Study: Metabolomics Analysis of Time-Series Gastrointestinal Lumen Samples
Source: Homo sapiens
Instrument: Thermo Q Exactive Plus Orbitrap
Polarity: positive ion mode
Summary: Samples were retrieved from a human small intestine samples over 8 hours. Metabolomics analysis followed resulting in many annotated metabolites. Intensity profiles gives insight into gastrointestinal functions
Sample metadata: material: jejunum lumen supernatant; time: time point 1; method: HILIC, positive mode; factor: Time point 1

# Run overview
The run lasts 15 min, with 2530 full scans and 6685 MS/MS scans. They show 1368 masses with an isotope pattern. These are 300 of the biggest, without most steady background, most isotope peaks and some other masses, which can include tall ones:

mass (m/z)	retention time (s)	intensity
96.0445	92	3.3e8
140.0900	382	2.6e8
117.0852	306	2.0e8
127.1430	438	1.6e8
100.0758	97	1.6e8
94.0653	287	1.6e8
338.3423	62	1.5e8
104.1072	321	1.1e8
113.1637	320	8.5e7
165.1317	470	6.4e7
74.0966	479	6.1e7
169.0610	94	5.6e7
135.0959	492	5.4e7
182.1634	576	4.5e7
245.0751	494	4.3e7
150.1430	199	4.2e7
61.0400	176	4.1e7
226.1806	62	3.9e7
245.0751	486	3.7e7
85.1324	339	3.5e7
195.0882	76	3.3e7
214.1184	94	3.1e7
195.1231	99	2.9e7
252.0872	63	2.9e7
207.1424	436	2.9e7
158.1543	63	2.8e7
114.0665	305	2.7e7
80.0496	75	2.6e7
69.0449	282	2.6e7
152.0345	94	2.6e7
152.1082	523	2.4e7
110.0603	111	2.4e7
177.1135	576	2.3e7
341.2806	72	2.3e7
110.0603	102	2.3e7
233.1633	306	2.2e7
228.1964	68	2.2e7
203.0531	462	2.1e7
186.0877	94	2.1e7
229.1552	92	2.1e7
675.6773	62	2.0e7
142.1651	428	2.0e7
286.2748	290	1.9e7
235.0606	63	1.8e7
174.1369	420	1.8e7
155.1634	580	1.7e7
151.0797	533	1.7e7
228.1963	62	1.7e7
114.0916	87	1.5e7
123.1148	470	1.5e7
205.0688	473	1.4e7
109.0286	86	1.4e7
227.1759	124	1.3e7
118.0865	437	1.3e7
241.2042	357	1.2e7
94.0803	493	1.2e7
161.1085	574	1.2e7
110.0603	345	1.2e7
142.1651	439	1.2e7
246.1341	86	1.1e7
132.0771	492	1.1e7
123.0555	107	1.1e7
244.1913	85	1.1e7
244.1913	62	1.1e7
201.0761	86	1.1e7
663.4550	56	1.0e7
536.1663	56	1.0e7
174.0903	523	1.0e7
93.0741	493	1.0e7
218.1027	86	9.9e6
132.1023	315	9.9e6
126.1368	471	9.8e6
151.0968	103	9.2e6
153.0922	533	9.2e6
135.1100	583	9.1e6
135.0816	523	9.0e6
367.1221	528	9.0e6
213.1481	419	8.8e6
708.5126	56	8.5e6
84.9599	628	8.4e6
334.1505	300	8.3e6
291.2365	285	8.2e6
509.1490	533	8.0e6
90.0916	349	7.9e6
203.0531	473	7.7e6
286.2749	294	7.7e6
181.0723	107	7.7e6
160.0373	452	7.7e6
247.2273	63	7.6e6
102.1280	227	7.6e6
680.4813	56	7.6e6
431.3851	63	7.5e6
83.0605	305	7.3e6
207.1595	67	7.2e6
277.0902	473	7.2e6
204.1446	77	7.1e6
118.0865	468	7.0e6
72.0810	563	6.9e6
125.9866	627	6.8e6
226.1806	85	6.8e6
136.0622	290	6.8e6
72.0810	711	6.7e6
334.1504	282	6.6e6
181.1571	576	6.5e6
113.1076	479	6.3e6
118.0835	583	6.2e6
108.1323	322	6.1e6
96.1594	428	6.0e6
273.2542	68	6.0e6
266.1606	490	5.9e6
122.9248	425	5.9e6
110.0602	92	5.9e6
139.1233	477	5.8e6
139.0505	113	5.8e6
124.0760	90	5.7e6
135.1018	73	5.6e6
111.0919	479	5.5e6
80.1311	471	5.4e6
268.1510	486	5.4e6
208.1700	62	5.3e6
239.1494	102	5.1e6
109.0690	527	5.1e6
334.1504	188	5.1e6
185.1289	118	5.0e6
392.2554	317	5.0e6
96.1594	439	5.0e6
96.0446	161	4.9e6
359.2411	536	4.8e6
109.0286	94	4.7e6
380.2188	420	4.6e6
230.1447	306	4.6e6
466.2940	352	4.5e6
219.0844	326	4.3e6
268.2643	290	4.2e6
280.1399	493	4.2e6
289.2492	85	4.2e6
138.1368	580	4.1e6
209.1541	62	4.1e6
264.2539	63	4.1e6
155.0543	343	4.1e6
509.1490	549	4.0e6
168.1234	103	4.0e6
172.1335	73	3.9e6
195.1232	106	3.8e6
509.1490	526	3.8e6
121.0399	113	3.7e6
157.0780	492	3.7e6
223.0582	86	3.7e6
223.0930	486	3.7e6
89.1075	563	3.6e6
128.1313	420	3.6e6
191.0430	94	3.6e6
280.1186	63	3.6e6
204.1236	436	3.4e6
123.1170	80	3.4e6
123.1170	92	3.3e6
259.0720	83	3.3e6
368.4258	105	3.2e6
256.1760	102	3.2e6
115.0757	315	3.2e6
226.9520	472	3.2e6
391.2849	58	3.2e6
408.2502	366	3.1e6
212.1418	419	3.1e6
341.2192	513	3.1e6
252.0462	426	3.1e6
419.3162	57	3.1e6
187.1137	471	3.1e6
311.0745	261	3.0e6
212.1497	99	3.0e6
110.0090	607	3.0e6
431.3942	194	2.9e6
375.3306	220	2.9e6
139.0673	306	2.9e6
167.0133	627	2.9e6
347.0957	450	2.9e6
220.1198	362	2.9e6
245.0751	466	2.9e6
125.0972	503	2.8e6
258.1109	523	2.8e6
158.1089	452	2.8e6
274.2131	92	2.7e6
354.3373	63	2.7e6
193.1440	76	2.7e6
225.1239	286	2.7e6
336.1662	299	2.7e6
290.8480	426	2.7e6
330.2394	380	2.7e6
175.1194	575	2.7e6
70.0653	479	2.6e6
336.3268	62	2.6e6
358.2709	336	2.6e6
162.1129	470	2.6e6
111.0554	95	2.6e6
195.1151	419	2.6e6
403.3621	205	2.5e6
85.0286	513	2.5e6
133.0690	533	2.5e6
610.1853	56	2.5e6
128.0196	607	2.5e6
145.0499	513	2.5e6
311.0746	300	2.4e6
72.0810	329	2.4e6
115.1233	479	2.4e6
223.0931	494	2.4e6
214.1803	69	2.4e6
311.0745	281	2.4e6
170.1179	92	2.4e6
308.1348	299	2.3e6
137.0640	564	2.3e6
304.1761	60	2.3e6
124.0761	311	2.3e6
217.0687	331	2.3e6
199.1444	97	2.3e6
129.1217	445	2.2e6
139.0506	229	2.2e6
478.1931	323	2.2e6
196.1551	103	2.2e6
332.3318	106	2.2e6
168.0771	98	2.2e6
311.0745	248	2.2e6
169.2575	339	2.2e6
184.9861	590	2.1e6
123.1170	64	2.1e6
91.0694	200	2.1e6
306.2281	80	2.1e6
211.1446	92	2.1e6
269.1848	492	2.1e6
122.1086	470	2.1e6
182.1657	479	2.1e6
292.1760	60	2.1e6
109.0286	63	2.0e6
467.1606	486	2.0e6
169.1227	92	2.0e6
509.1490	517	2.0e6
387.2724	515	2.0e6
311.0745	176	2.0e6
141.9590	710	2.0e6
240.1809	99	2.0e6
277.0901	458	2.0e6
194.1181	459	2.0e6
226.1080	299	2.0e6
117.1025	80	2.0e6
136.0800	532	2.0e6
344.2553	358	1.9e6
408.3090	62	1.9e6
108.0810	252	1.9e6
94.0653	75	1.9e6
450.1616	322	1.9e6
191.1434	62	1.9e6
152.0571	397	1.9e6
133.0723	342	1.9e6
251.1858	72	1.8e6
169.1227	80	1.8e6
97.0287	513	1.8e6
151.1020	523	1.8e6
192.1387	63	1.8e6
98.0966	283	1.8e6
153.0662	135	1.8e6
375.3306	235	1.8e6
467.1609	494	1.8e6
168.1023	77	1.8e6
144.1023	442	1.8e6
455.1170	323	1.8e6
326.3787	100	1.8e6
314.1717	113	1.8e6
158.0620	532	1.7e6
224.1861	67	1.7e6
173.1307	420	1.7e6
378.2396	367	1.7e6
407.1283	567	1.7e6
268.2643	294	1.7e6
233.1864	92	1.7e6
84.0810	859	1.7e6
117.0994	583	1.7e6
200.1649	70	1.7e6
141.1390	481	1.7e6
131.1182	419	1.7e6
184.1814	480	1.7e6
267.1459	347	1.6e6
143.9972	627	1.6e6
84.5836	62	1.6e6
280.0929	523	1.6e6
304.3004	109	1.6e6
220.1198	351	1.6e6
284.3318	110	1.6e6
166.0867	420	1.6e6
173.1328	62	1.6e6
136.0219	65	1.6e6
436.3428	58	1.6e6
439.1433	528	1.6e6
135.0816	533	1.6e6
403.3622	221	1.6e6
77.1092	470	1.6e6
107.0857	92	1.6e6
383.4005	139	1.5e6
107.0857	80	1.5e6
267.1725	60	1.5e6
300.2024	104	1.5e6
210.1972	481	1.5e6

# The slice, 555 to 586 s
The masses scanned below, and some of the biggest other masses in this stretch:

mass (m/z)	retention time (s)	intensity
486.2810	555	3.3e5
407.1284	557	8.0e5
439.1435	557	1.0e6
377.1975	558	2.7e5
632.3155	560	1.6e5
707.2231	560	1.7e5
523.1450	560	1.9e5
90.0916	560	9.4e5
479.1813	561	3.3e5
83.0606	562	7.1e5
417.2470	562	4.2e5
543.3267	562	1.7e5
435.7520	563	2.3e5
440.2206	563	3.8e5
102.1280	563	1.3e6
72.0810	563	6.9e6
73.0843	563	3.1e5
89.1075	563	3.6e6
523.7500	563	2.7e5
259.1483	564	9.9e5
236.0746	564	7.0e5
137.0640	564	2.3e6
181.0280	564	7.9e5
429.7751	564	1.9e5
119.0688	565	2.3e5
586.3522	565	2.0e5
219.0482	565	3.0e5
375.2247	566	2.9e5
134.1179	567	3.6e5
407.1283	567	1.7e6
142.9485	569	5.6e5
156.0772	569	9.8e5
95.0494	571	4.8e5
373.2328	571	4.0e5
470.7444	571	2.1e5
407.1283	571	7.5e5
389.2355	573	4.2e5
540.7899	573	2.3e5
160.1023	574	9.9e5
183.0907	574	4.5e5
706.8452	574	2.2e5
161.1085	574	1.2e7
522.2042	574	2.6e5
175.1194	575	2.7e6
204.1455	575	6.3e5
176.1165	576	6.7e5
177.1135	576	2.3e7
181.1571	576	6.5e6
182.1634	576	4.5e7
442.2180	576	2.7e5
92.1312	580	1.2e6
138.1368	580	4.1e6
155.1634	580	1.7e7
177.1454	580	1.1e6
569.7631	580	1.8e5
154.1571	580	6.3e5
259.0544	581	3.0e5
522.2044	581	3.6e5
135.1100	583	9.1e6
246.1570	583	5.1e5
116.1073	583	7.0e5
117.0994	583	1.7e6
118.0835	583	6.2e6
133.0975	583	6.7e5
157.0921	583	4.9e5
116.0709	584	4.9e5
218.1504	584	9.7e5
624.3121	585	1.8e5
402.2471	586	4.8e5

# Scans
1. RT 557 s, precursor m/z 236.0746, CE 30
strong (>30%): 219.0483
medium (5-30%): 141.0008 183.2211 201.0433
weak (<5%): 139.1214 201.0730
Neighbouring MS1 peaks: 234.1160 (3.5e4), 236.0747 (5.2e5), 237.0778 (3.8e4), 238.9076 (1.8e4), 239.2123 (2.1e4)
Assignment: Ion formula probably C12H14NO2S+. Estimated probability 0.74.
Annotated peaks:
m/z 141.0008 C6H5O2S+ (loss of C6H9N)
m/z 219.0483 C12H11O2S+ (loss of NH3)

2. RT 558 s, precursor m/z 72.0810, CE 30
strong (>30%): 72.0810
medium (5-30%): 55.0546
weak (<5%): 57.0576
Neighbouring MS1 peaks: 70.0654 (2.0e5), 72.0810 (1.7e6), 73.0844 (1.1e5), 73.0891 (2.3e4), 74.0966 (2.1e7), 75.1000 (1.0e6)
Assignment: Composition C4H10N+; not identified further. Estimated probability 1.00.
Annotated peaks:
m/z 55.0546 C4H7+ (loss of NH3)
m/z 72.0810 C4H10N+ (precursor)

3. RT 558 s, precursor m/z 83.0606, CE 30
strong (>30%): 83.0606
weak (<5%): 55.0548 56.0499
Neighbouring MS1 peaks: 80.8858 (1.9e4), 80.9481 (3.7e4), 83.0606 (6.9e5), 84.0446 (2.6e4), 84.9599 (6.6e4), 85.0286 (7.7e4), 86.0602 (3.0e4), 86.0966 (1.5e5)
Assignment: Ion C4H7N2+, likely [M+H]+ of C4H6N2; structure open. A better scan would help confirm this. Estimated probability 0.86.
Annotated peaks:
m/z 56.0499 C3H6N+ (loss of HCN)
m/z 83.0606 C4H7N2+ (precursor)
Ranked candidates for C4H6N2 [M+H]+:
Fomepizole, Cc1cn[nH]c1 (0.31)
4-methylimidazole, Cc1cnc[nH]1 (0.05)
N-methylpyrazole, Cn1cccn1 (0.03)
5-methyl-1H-pyrazole, Cc1ccn[nH]1 (0.03)
1-Methylimidazole, Cn1ccnc1 (0.03)
none of these (0.55)

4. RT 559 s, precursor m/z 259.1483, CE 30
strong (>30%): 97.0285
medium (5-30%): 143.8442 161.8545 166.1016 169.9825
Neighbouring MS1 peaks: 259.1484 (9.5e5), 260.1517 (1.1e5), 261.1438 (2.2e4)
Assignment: Small ions: 97.0285 C5H5O2+. Candidate ion formulas, none certain: C12H23N2O2S+ 0.33. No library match.

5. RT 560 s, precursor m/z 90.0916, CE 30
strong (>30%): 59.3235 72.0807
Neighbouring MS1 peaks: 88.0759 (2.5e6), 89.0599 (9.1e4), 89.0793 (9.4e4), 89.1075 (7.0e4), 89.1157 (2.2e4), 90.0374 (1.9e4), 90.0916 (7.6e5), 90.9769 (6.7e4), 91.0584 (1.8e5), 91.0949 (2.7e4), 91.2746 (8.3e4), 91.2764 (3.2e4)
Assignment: Ion C4H12NO+, likely [M+H]+ of C4H11NO; structure open. A better scan would help confirm this. Estimated probability 0.86.
Annotated peaks:
m/z 72.0807 C4H10N+ (loss of H2O)
Ranked candidates for C4H11NO [M+H]+:
Dimethylethanolamine, CN(C)CCO (0.37)
2-(ethylamino)ethanol, CCNCCO (0.08)
propan-2-yloxymethanamine, CC(C)OCN (0.06)
none of these (0.49)

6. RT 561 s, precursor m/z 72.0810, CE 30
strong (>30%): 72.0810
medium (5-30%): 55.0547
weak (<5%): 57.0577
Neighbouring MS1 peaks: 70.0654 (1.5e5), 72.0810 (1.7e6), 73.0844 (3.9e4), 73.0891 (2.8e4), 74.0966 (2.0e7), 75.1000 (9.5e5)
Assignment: Composition C4H10N+; not identified further. Estimated probability 1.00.
Annotated peaks:
m/z 55.0547 C4H7+ (loss of NH3)
m/z 72.0810 C4H10N+ (precursor)

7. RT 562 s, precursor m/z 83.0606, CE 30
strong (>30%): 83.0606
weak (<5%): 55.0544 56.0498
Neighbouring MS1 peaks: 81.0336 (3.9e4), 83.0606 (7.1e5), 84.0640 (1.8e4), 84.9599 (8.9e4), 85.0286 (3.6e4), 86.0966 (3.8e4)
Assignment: Ion C4H7N2+, likely [M+H]+ of C4H6N2; structure open. Estimated probability 0.93.
Annotated peaks:
m/z 56.0498 C3H6N+ (loss of HCN)
m/z 83.0606 C4H7N2+ (precursor)
Ranked candidates for C4H6N2 [M+H]+:
Fomepizole, Cc1cn[nH]c1 (0.35)
4-methylimidazole, Cc1cnc[nH]1 (0.05)
N-methylpyrazole, Cn1cccn1 (0.04)
5-methyl-1H-pyrazole, Cc1ccn[nH]1 (0.03)
1-Methylimidazole, Cn1ccnc1 (0.03)
none of these (0.50)

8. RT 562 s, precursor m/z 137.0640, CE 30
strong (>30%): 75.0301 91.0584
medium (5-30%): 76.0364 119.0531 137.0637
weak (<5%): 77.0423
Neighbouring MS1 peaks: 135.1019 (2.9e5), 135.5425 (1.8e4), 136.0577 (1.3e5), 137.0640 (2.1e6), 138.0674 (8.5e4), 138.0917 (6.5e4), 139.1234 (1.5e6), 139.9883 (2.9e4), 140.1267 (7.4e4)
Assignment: Mass differences fit H2O to 119.0531, CH2O2 to 91.0584. Formula: undetermined. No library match.

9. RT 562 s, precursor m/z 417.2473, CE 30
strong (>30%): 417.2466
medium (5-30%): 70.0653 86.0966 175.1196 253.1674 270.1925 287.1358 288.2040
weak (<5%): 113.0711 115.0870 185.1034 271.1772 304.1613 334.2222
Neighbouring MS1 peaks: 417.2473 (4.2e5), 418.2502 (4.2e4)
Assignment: Ion C17H33N6O6+, likely [M+H]+ of C17H32N6O6; structure open. Estimated probability 1.00. Likely class: Polypeptides.
Annotated peaks:
m/z 70.0653 C4H8N+
m/z 86.0966 C5H12N+
m/z 113.0711 C5H9N2O+
m/z 115.0870 C5H11N2O+
m/z 175.1196 C6H15N4O2+
m/z 185.1034 C7H13N4O2+
m/z 253.1674 C12H21N4O2+ (loss of C5H12N2O4)
m/z 270.1925 C12H24N5O2+ (loss of C5H9NO4)
m/z 271.1772 C12H23N4O3+ (loss of C5H10N2O3)
m/z 287.1358 C11H19N4O5+ (loss of C6H14N2O)
m/z 288.2040 C12H26N5O3+ (loss of C5H7NO3)
m/z 304.1613 C11H22N5O5+ (loss of C6H11NO)
m/z 417.2466 C17H33N6O6+ (precursor)
Ranked candidates for C17H32N6O6 [M+H]+:
Leu-Arg-Glu, CC(C)CC(N)C(=O)NC(CCCN=C(N)N)C(=O)NC(CCC(=O)O)C(=O)O (0.10)
none of these (0.90)

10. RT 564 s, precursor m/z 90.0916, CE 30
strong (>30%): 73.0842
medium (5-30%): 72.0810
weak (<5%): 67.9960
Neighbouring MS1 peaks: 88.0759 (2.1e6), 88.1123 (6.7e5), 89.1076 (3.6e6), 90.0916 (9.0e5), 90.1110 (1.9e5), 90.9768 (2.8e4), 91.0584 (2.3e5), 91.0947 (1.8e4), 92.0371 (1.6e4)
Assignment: Ion C4H12NO+, likely [M+H]+ of C4H11NO; structure open. Much of the strong signal is not assigned to this ion.

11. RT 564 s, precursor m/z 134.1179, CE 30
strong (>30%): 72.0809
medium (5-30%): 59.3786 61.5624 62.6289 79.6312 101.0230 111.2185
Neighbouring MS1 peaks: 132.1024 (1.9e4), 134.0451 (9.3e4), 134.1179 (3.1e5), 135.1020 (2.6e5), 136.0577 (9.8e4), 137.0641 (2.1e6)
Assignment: Ion C6H16NO2+, likely [M+H]+ of C6H15NO2; structure open. A better scan would help confirm this. Estimated probability 0.80.
Annotated peaks:
m/z 72.0809 C4H10N+ (loss of C2H6O2)
Ranked candidates for C6H15NO2 [M+H]+:
2-(2-(Dimethylamino)ethoxy)ethanol, CN(C)CCOCCO (0.12)
2-(3-amino-2-methylpropoxy)ethanol, CC(CN)COCCO (0.03)
none of these (0.85)

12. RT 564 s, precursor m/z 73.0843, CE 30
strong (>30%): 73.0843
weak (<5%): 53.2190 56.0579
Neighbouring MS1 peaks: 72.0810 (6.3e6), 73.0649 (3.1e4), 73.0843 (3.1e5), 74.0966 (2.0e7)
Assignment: Composition C4H10N+; not identified further. What was isolated is the M+1 isotope of that ion.

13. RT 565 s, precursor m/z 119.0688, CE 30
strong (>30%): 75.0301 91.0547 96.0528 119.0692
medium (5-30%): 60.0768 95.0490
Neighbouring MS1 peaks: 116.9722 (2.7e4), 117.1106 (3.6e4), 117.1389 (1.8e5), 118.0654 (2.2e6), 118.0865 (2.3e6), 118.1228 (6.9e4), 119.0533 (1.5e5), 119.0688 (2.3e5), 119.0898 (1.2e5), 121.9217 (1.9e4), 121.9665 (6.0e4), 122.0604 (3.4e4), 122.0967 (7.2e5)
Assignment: Formula: undetermined. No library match. The spectrum may be mixed.

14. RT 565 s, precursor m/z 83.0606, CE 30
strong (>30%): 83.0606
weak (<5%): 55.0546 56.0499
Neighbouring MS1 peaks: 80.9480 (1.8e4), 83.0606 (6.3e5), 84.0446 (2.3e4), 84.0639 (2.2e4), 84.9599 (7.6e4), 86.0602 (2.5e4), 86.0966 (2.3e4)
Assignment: Ion C4H7N2+, likely [M+H]+ of C4H6N2; structure open. A better scan would help confirm this. Estimated probability 0.86.
Annotated peaks:
m/z 56.0499 C3H6N+ (loss of HCN)
m/z 83.0606 C4H7N2+ (precursor)
Ranked candidates for C4H6N2 [M+H]+:
Fomepizole, Cc1cn[nH]c1 (0.31)
4-methylimidazole, Cc1cnc[nH]1 (0.05)
N-methylpyrazole, Cn1cccn1 (0.03)
5-methyl-1H-pyrazole, Cc1ccn[nH]1 (0.03)
1-Methylimidazole, Cn1ccnc1 (0.03)
none of these (0.55)

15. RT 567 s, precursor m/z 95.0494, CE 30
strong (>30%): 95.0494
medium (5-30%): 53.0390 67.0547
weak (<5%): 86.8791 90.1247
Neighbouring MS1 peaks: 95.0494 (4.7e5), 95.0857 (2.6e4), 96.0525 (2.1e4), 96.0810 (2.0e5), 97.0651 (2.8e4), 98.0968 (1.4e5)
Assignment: Composition C6H7O+; not identified further. Estimated probability 0.97.
Annotated peaks:
m/z 53.0390 C4H5+ (loss of C2H2O)
m/z 67.0547 C5H7+ (loss of CO)
m/z 95.0494 C6H7O+ (precursor)
Ranked candidates for C6H6O [M+H]+:
2-ethynylbut-3-enal, C#CC(C=C)C=O (0.14)
hexa-3,4,5-trien-2-one, C=C=C=CC(C)=O (0.03)
none of these (0.83)

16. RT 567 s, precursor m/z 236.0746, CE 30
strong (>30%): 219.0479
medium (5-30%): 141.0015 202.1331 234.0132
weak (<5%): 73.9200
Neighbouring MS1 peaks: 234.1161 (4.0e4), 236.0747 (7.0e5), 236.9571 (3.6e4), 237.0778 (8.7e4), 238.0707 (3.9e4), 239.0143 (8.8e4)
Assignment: Composition C12H14NO2S+; not identified further. Estimated probability 0.99.
Annotated peaks:
m/z 141.0015 C6H5O2S+ (loss of C6H9N)
m/z 219.0479 C12H11O2S+ (loss of NH3)

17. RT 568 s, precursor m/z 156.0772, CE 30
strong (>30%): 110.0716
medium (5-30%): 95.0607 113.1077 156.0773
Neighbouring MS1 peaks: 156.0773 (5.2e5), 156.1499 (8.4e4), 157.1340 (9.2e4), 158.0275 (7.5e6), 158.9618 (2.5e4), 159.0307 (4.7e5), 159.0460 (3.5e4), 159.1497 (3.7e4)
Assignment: [M+H]+ of C6H9N3O2: histidine, NC(Cc1c[nH]cn1)C(=O)O. Estimated probability 0.92. Likely class: Carboxylic acids and derivatives.
Annotated peaks:
m/z 95.0607 C5H7N2+ (loss of CH3NO2)
m/z 110.0716 C5H8N3+ histidine immonium
m/z 156.0773 C6H10N3O2+ (precursor)
Ranked candidates for C6H9N3O2 [M+H]+:
histidine, NC(Cc1c[nH]cn1)C(=O)O (0.92)
none of these (0.08)

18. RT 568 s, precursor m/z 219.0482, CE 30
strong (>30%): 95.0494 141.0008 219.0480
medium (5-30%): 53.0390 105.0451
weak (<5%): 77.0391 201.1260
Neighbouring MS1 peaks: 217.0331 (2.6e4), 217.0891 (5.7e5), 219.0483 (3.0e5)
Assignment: Ion C12H11O2S+, likely [M+H]+ of C12H10O2S; structure open. Estimated probability 1.00. Likely class: Benzene and substituted derivatives.
Annotated peaks:
m/z 53.0390 C4H5+ (loss of C8H6O2S)
m/z 95.0494 C6H7O+ (loss of C6H4OS)
m/z 141.0008 C6H5O2S+ (loss of C6H6)
m/z 219.0480 C12H11O2S+ (precursor)
Ranked candidates for C12H10O2S [M+H]+:
Diphenylsulfone, O=S(=O)(c1ccccc1)c1ccccc1 (0.47)
none of these (0.53)

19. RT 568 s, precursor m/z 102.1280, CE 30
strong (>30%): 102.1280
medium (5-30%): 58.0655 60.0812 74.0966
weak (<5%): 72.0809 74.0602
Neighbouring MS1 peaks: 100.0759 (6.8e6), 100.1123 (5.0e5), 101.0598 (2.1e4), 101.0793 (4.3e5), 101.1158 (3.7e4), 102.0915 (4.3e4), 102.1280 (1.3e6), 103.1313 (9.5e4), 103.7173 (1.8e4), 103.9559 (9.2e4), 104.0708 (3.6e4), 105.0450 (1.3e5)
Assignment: Composition C6H16N+; not identified further. Estimated probability 1.00. Likely class: Organonitrogen compounds.
Annotated peaks:
m/z 58.0655 C3H8N+ (loss of C3H8)
m/z 60.0812 C3H10N+ (loss of C3H6)
m/z 72.0809 C4H10N+ (loss of C2H6)
m/z 74.0966 C4H12N+ (loss of C2H4)
m/z 102.1280 C6H16N+ (precursor)

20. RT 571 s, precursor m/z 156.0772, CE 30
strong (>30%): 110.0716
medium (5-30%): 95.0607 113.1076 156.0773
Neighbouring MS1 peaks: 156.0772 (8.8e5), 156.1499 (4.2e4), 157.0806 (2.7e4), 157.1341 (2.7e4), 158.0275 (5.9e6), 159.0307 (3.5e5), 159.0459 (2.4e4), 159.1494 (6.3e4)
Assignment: [M+H]+ of C6H9N3O2: histidine, NC(Cc1c[nH]cn1)C(=O)O. Estimated probability 0.92.
Annotated peaks:
m/z 95.0607 C5H7N2+ (loss of CH3NO2)
m/z 110.0716 C5H8N3+ histidine immonium
m/z 156.0773 C6H10N3O2+ (precursor)
Ranked candidates for C6H9N3O2 [M+H]+:
histidine, NC(Cc1c[nH]cn1)C(=O)O (0.92)
none of these (0.08)

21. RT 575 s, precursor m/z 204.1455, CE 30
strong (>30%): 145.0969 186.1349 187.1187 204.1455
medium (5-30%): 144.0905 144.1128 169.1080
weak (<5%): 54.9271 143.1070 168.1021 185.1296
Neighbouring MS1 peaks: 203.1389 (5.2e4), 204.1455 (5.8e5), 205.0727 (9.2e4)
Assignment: Mass differences fit NH3 to 187.1187, H2O to 186.1349. Small ions: 145.0969 C6H13N2O2+. Formula: undetermined. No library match.

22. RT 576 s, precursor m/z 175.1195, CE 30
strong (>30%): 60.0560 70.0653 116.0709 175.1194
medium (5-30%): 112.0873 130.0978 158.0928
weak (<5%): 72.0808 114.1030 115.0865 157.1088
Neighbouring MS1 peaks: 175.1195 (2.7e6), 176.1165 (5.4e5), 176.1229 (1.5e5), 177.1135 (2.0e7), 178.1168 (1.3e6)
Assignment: [M+H]+, C6H14N4O2, N=C(N)NCCCC(N)C(=O)O, Arginine [level 2] Stereochemistry is not determined. (Organic acids and derivatives / Carboxylic acids and derivatives).
Annotated peaks:
m/z 70.0653 C4H8N+ (loss of C2H7N3O2)
m/z 72.0808 C4H10N+ (loss of C2H5N3O2)
m/z 112.0873 C5H10N3+ (loss of CH5NO2)
m/z 114.1030 C5H12N3+ (loss of CH3NO2)
m/z 115.0865 C5H11N2O+ (loss of CH4N2O)
m/z 116.0709 C5H10NO2+ (piece *CCCC(N)C(=O)O)
m/z 130.0978 C5H12N3O+ (loss of CH3NO)
m/z 157.1088 C6H13N4O+ (loss of H2O)
m/z 158.0928 C6H12N3O2+ (loss of NH3)
m/z 175.1194 C6H15N4O2+ (precursor)

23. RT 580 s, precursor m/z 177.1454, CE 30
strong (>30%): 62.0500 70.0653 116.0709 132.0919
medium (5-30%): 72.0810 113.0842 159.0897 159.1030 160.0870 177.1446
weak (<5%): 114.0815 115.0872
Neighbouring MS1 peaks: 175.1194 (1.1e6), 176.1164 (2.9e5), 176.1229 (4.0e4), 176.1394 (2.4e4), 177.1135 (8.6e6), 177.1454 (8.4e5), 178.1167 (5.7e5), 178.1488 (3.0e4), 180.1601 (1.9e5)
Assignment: Formula: undetermined. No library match. The spectrum may be mixed.

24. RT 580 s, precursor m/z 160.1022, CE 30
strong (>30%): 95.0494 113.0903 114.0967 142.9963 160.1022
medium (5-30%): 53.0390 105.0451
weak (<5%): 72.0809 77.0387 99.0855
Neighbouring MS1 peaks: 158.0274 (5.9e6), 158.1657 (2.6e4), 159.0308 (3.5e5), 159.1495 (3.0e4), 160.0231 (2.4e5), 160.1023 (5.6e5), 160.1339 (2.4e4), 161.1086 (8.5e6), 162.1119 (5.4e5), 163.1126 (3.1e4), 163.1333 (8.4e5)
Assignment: Mass differences fit CH2O2 to 114.0967. Formula: undetermined. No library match.

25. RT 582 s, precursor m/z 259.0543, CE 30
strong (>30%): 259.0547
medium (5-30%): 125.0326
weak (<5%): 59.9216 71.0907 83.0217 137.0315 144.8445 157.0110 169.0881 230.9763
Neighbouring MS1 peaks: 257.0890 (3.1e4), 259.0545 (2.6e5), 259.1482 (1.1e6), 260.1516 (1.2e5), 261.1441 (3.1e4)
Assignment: Ion C7H12N2NaO7+, likely [M+Na]+ of C7H12N2O7; structure open. A better scan would help confirm this. Estimated probability 0.93. The spectrum may be mixed.
Annotated peaks:
m/z 125.0326 C3H6N2NaO2+ (loss of C4H6O5)
m/z 137.0315 C4H6N2NaO2+ (loss of C3H6O5)
m/z 157.0110 C4H6NaO5+ (loss of C3H6N2O2)
m/z 259.0547 C7H12N2NaO7+ (precursor)
Ranked candidates for C7H12N2O7 [M+Na]+:
NC(=O)NC(C=O)C(O)C(O)C(O)C(=O)O (in silico) (0.10)
none of these (0.90)

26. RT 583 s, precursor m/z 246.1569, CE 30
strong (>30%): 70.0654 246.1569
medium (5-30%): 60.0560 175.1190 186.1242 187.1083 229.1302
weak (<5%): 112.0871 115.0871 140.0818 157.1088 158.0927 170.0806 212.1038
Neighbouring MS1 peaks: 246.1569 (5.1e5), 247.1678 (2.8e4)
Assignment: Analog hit: 2-(2-amino-5-carbamimidamidopentanamido)-3-methylpentanoic acid | CCC(C)C(NC(=O)C(N)CCCN=C(N)N)C(=O)O | [M+H]+ | delta -42.0470 | -C3H6. Likely C9H19N5O3, observed as [M+H]+. The scaffold is a hypothesis.
Annotated peaks:
m/z 70.0654 C4H8N+ (loss of C5H12N4O3)
m/z 112.0871 C5H10N3+ (loss of C4H10N2O3)
m/z 115.0871 C5H11N2O+ (loss of C4H9N3O2)
m/z 140.0818 C6H10N3O+ (loss of C3H10N2O2)
m/z 157.1088 C6H13N4O+ (loss of C3H7NO2)
m/z 158.0927 C6H12N3O2+ (loss of C3H8N2O)
m/z 175.1190 C6H15N4O2+ (loss of C3H5NO)
m/z 186.1242 C8H16N3O2+ (loss of CH4N2O)
m/z 187.1083 C8H15N2O3+ (loss of CH5N3)
m/z 229.1302 C9H17N4O3+ (loss of NH3)
m/z 246.1569 C9H20N5O3+ (precursor)

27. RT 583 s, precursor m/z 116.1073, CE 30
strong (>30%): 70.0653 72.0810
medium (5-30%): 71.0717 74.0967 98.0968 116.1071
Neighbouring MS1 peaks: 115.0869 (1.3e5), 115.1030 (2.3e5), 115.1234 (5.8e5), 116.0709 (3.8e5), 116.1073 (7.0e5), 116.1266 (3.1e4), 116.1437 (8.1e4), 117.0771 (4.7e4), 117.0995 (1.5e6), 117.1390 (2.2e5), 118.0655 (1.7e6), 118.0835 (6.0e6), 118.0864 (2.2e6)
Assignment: Composition C6H14NO+; not identified further. Estimated probability 1.00.
Annotated peaks:
m/z 70.0653 C4H8N+ (loss of C2H6O)
m/z 72.0810 C4H10N+ (loss of C2H4O)
m/z 74.0967 C4H12N+ (loss of C2H2O)
m/z 98.0968 C6H12N+ (loss of H2O)
m/z 116.1071 C6H14NO+ (precursor)

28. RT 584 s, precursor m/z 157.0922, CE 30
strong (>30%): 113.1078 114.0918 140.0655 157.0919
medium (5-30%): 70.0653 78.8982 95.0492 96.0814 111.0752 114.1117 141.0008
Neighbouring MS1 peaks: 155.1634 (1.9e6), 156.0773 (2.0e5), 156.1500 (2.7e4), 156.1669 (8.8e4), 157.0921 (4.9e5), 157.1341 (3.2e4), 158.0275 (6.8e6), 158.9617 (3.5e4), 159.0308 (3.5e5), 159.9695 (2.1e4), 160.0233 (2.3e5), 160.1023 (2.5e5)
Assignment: Mass differences fit NH3 to 140.0655. Small ions: 96.0814 C6H10N+. Formula: undetermined. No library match.

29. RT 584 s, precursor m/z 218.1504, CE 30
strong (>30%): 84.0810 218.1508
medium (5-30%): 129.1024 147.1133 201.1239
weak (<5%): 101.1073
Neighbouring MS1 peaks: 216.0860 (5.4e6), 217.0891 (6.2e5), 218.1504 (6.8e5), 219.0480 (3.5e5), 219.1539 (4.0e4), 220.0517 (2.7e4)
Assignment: Composition C9H20N3O3+; not identified further. Estimated probability 1.00.
Annotated peaks:
m/z 84.0810 C5H10N+ (loss of C4H10N2O3)
m/z 101.1073 C5H13N2+ (loss of C4H7NO3)
m/z 129.1024 C6H13N2O+ (loss of C3H7NO2)
m/z 147.1133 C6H15N2O2+ (loss of C3H5NO)
m/z 201.1239 C9H17N2O3+ (loss of NH3)
m/z 218.1508 C9H20N3O3+ (precursor)

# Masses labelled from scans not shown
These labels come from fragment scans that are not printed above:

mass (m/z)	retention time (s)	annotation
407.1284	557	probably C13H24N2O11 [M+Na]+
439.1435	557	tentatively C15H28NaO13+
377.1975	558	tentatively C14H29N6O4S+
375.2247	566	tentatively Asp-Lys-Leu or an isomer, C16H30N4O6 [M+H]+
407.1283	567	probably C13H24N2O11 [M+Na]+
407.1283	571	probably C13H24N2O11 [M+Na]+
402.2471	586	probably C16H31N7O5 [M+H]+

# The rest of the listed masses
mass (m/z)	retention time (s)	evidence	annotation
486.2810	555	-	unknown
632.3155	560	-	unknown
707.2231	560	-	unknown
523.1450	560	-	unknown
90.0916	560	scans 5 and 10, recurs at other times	probably C4H11NO [M+H]+ (perhaps background, or a peak's tail)
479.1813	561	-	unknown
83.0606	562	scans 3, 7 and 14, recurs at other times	probably C4H6N2 [M+H]+ (perhaps background, or a peak's tail)
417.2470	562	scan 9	probably C17H32N6O6 [M+H]+
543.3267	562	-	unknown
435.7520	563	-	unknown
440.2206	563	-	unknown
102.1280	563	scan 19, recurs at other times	C6H16N+ (perhaps background, or a peak's tail)
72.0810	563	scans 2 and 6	C4H10N+
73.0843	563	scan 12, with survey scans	probably an isotope peak of 72.0810
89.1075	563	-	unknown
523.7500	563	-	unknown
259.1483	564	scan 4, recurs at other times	unknown (perhaps background, or a peak's tail)
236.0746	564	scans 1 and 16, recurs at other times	tentatively C12H14NO2S+ (perhaps background, or a peak's tail)
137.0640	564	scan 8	unknown
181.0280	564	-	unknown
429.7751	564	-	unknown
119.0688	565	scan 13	unknown
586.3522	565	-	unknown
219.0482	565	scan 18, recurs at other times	probably C12H10O2S [M+H]+ (perhaps background, or a peak's tail)
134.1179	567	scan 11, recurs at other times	probably C6H15NO2 [M+H]+ (perhaps background, or a peak's tail)
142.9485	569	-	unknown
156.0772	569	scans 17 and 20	histidine, C6H9N3O2 [M+H]+
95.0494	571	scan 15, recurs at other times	C6H7O+ (perhaps background, or a peak's tail)
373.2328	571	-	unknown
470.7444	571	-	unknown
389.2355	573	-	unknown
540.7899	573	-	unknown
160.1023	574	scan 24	unknown
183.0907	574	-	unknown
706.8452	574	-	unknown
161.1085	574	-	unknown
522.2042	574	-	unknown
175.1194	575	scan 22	putatively Arginine, C6H14N4O2 [M+H]+
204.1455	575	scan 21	unknown
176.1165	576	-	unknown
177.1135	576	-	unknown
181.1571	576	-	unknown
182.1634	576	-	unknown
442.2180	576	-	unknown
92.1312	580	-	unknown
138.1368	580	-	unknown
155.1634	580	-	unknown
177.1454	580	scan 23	unknown
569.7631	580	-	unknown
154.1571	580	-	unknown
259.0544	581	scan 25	probably C7H12N2O7 [M+Na]+ (the spectrum may be mixed)
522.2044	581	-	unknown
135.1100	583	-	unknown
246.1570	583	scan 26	probably C9H19N5O3 [M+H]+
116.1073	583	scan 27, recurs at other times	C6H14NO+ (perhaps background, or a peak's tail)
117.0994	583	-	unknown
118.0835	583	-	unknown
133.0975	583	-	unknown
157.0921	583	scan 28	unknown
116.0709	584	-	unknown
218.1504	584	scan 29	C9H20N3O3+
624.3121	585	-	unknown